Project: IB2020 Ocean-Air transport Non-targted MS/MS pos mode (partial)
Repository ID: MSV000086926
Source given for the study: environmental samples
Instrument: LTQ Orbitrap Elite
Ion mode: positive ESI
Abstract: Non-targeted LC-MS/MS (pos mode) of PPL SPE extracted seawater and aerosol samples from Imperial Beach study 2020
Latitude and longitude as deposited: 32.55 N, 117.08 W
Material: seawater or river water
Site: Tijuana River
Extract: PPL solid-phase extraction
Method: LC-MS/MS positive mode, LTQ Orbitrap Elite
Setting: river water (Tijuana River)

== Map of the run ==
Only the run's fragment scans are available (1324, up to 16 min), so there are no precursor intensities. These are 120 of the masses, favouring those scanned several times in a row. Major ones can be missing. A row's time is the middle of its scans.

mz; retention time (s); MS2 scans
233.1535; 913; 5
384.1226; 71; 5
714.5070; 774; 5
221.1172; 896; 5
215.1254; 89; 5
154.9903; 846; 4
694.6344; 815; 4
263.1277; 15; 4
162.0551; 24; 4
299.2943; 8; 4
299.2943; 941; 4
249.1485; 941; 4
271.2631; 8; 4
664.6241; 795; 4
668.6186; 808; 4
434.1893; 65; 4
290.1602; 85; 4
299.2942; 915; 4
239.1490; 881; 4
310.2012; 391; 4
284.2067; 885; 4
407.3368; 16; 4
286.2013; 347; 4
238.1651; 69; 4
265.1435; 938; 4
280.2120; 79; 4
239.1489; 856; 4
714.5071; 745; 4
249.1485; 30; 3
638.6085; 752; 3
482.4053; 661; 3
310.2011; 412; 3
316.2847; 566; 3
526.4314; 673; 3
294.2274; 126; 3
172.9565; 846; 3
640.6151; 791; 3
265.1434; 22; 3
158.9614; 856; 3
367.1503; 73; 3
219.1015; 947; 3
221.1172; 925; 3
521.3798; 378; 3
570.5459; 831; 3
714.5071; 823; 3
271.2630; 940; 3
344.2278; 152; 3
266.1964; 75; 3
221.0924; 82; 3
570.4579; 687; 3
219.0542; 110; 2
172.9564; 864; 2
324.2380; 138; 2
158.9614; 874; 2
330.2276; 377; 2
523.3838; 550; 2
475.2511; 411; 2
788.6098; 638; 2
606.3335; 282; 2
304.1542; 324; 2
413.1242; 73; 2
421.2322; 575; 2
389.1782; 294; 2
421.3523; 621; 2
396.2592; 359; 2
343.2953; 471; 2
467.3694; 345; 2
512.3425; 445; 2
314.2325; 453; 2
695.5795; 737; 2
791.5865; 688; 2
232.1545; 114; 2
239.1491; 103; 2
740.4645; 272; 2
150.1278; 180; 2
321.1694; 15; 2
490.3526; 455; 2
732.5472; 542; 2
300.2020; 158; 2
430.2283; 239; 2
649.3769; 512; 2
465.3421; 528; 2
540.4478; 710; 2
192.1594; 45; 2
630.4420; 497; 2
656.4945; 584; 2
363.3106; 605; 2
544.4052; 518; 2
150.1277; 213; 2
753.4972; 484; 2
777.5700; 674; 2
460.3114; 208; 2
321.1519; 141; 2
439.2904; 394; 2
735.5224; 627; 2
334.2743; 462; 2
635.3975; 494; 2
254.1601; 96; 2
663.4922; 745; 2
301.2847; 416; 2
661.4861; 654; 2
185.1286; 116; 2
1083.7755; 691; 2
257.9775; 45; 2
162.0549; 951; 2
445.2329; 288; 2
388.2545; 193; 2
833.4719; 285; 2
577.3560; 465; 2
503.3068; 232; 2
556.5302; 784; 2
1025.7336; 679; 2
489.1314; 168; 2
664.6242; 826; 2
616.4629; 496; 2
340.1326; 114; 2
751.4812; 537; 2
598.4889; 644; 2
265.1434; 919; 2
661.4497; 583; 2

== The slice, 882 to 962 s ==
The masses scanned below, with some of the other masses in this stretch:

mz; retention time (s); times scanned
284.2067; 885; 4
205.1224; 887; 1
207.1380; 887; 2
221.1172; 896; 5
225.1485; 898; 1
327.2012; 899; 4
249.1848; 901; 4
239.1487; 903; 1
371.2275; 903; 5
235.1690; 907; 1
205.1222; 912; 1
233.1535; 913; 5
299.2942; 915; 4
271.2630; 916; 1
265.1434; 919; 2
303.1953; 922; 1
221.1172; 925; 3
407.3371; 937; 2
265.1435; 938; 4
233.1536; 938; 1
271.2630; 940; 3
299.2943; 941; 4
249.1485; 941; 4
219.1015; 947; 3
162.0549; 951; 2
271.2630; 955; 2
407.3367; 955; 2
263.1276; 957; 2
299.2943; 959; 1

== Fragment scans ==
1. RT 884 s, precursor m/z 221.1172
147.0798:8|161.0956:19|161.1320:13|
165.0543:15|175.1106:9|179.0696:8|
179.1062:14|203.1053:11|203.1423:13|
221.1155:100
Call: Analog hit: Terrecyclic Acid | C=C1C(=O)CC2C3CCC(C(=O)O)C12CC3(C)C | [M+H]+ | delta -28.0313 | -C2H4. Ion C13H17O3+, neutral C13H16O3. The link is tentative.
Annotated peaks:
  221.1155: C13H17O3+ precursor
  203.1053: C13H15O2+ loss of H2O
  179.1062: C11H15O2+ loss of C2H2O
  179.0696: C10H11O3+ loss of C3H6
  175.1106: C12H15O+ loss of CH2O2
  165.0543: C9H9O3+ loss of C4H8
  161.0956: C11H13O+ loss of C2H4O2
  147.0798: C10H11O+ loss of C3H6O2

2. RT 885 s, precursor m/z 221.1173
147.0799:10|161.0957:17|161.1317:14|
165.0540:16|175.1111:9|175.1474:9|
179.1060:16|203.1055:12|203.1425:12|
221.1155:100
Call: Level 3: related to the [M+H]+ ion of Terrecyclic Acid, C=C1C(=O)CC2C3CCC(C(=O)O)C12CC3(C)C, with -C2H4 (-28.0313 Da). Likely C13H16O3, observed as [M+H]+. The formula is firmer than the structure.
Annotated peaks:
  221.1155: C13H17O3+ precursor
  203.1055: C13H15O2+ loss of H2O
  179.1060: C11H15O2+ loss of C2H2O
  175.1111: C12H15O+ loss of CH2O2
  165.0540: C9H9O3+ loss of C4H8
  161.0957: C11H13O+ loss of C2H4O2
  147.0799: C10H11O+ loss of C3H6O2

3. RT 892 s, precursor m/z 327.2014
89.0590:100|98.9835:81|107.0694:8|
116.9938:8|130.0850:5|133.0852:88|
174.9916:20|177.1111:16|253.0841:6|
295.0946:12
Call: C14H30O8, seen as [M+H]+; assigned to heptaethylene glycol, OCCOCCOCCOCCOCCOCCOCCO. Likely class: Organooxygen compounds.
Annotated peaks:
  177.1111: C8H17O4+
  133.0852: C6H13O3+
  107.0694: C4H11O3+
  89.0590: C4H9O2+
Structure candidates for C14H30O8 [M+H]+, most likely first:
  93% heptaethylene glycol, OCCOCCOCCOCCOCCOCCOCCO
  7% something else

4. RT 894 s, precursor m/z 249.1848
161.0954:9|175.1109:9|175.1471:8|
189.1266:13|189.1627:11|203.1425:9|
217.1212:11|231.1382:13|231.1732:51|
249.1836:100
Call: Ion formula C16H25O2+; adduct and structure open.
Annotated peaks:
  249.1836: C16H25O2+ precursor
  231.1732: C16H23O+ loss of H2O
  203.1425: C14H19O+ loss of C2H6O
  189.1627: C14H21+ loss of C2H4O2
  189.1266: C13H17O+ loss of C3H8O
  175.1471: C13H19+ loss of C3H6O2
  175.1109: C12H15O+ loss of C4H10O
  161.0954: C11H13O+ loss of C5H12O

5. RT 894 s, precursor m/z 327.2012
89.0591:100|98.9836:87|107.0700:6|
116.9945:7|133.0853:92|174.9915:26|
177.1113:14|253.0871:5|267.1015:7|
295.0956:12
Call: C14H30O8, seen as [M+H]+; assigned to heptaethylene glycol, OCCOCCOCCOCCOCCOCCOCCO. Likely class: Organooxygen compounds.
Annotated peaks:
  177.1113: C8H17O4+
  133.0853: C6H13O3+
  107.0700: C4H11O3+
  89.0591: C4H9O2+
Structure candidates for C14H30O8 [M+H]+, most likely first:
  94% heptaethylene glycol, OCCOCCOCCOCCOCCOCCOCCO
  6% something else

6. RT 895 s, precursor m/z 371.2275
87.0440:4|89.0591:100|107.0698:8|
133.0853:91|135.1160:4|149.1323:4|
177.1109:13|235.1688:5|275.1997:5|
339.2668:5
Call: [M+H]+ of C16H34O9: Octaethylene glycol, OCCOCCOCCOCCOCCOCCOCCOCCO, or an isomer much like it. Likely class: Organooxygen compounds.
Annotated peaks:
  235.1688: C15H23O2+
  177.1109: C8H17O4+
  149.1323: C11H17+
  135.1160: C10H15+
  133.0853: C6H13O3+
  107.0698: C4H11O3+
  89.0591: C4H9O2+
  87.0440: C4H7O2+
Structure candidates for C16H34O9 [M+H]+, most likely first:
  45% Octaethylene glycol, OCCOCCOCCOCCOCCOCCOCCOCCO
  55% something else

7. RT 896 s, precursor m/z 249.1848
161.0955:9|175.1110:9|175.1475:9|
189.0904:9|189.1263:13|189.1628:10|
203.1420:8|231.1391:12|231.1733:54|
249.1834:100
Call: Ion formula C16H25O2+; adduct and structure open.
Annotated peaks:
  249.1834: C16H25O2+ precursor
  231.1733: C16H23O+ loss of H2O
  203.1420: C14H19O+ loss of C2H6O
  189.1628: C14H21+ loss of C2H4O2
  189.1263: C13H17O+ loss of C3H8O
  175.1475: C13H19+ loss of C3H6O2
  175.1110: C12H15O+ loss of C4H10O
  161.0955: C11H13O+ loss of C5H12O

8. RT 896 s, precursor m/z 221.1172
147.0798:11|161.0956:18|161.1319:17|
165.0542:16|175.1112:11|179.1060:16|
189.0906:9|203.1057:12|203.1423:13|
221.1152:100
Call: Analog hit: Terrecyclic Acid | C=C1C(=O)CC2C3CCC(C(=O)O)C12CC3(C)C | [M+H]+ | delta -28.0313 | -C2H4. That gives C13H16O3 ([M+H]+). The scaffold is a hypothesis.
Annotated peaks:
  221.1152: C13H17O3+ precursor
  203.1057: C13H15O2+ loss of H2O
  179.1060: C11H15O2+ loss of C2H2O
  175.1112: C12H15O+ loss of CH2O2
  165.0542: C9H9O3+ loss of C4H8
  161.0956: C11H13O+ loss of C2H4O2
  147.0798: C10H11O+ loss of C3H6O2

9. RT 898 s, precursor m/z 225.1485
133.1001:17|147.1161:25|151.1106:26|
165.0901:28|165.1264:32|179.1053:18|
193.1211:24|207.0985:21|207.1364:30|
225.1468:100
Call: Ion formula C13H21O3+; adduct and structure open.
Annotated peaks:
  225.1468: C13H21O3+ precursor
  207.1364: C13H19O2+ loss of H2O
  193.1211: C12H17O2+ loss of CH4O
  179.1053: C11H15O2+ loss of C2H6O
  165.1264: C11H17O+ loss of C2H4O2
  165.0901: C10H13O2+ loss of C3H8O
  151.1106: C10H15O+ loss of C3H6O2
  147.1161: C11H15+ loss of C2H6O3
  133.1001: C10H13+ loss of C3H8O3
Structure candidates for C13H20O3 [M+H]+, most likely first:
  35% Methyl jasmonate, CCC=CCC1C(=O)CCC1CC(=O)OC
  5% methyl 2-[(4E)-3-oxo-4-pentylidenecyclopentyl]acetate, CCCCC=C1CC(CC(=O)OC)CC1=O
  3% CCC=CCC1C2CCC1(CC(=O)OC)O2
  57% something else

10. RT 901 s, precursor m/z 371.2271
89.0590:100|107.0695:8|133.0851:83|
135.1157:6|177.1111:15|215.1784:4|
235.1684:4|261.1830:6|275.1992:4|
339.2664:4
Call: [M+H]+ of C16H34O9: Octaethylene glycol, OCCOCCOCCOCCOCCOCCOCCOCCO, or an isomer much like it. Likely class: Organooxygen compounds.
Annotated peaks:
  235.1684: C15H23O2+
  177.1111: C8H17O4+
  135.1157: C10H15+
  133.0851: C6H13O3+
  107.0695: C4H11O3+
  89.0590: C4H9O2+
Structure candidates for C16H34O9 [M+H]+, most likely first:
  45% Octaethylene glycol, OCCOCCOCCOCCOCCOCCOCCOCCO
  55% something else

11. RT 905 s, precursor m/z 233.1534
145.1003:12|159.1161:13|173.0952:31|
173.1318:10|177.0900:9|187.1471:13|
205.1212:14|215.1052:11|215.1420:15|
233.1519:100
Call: Ion formula C15H21O2+; adduct and structure open.
Annotated peaks:
  233.1519: C15H21O2+ precursor
  215.1420: C15H19O+ loss of H2O
  205.1212: C13H17O2+ loss of C2H4
  187.1471: C14H19+ loss of CH2O2
  177.0900: C11H13O2+ loss of C4H8
  173.1318: C13H17+ loss of C2H4O2
  173.0952: C12H13O+ loss of C3H8O
  159.1161: C12H15+ loss of C3H6O2
  145.1003: C11H13+ loss of C4H8O2

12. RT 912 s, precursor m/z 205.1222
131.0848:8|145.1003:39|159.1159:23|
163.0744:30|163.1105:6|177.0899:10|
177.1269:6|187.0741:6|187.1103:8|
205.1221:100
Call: Ion formula C13H17O2+; adduct and structure open.
Annotated peaks:
  205.1221: C13H17O2+ precursor
  187.1103: C13H15O+ loss of H2O
  177.1269: C12H17O+ loss of CO
  177.0899: C11H13O2+ loss of C2H4
  163.1105: C11H15O+ loss of C2H2O
  163.0744: C10H11O2+ loss of C3H6
  159.1159: C12H15+ loss of CH2O2
  145.1003: C11H13+ loss of C2H4O2
  131.0848: C10H11+ loss of C3H6O2

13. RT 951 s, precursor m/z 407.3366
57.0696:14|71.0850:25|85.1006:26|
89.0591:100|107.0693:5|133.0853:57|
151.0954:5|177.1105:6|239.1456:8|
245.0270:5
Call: Level 3: C22H46O6 | [M+H]+ | Laureth-5 or isomer | CCCCCCCCCCCCOCCOCCOCCOCCOCCO Branching and double-bond position are not determined by this spectrum. Belongs to Organic oxygen compounds > Organooxygen compounds.
Annotated peaks:
  151.0954: C6H15O4+
  85.1006: C6H13+
  71.0850: C5H11+
  57.0696: C4H9+

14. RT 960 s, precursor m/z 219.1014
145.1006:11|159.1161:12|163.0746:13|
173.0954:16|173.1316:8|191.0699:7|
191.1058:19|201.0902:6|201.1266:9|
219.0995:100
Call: Ion formula C13H15O3+; adduct and structure open.
Annotated peaks:
  219.0995: C13H15O3+ precursor
  201.0902: C13H13O2+ loss of H2O
  191.1058: C12H15O2+ loss of CO
  191.0699: C11H11O3+ loss of C2H4
  173.0954: C12H13O+ loss of CH2O2
  163.0746: C10H11O2+ loss of C3H4O
  145.1006: C11H13+ loss of C2H2O3

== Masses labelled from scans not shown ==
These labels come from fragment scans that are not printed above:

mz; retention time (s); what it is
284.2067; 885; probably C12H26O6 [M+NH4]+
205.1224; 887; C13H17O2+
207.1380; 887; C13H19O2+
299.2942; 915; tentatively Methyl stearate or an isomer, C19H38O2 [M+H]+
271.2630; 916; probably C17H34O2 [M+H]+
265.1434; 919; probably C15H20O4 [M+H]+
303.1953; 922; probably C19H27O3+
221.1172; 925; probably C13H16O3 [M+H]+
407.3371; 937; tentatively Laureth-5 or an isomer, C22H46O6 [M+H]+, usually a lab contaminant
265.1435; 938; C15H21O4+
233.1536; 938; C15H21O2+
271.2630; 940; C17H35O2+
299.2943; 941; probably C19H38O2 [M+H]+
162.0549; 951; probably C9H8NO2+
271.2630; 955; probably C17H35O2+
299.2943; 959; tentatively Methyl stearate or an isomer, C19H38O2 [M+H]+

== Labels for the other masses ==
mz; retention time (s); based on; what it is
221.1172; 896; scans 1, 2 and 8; probably C13H16O3 [M+H]+
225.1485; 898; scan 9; C13H21O3+
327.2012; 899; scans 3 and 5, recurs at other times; heptaethylene glycol, C14H30O8 [M+H]+, usually a lab contaminant (perhaps background, or a peak's tail)
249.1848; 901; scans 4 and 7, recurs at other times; C16H25O2+ (perhaps background, or a peak's tail)
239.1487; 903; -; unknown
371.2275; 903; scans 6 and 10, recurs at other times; Octaethylene glycol or an isomer, C16H34O9 [M+H]+, usually a lab contaminant (perhaps background, or a peak's tail)
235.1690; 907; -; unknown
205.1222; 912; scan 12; C13H17O2+
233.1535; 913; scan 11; C15H21O2+
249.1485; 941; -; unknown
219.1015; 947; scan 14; C13H15O3+
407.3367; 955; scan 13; tentatively Laureth-5 or an isomer, C22H46O6 [M+H]+, usually a lab contaminant
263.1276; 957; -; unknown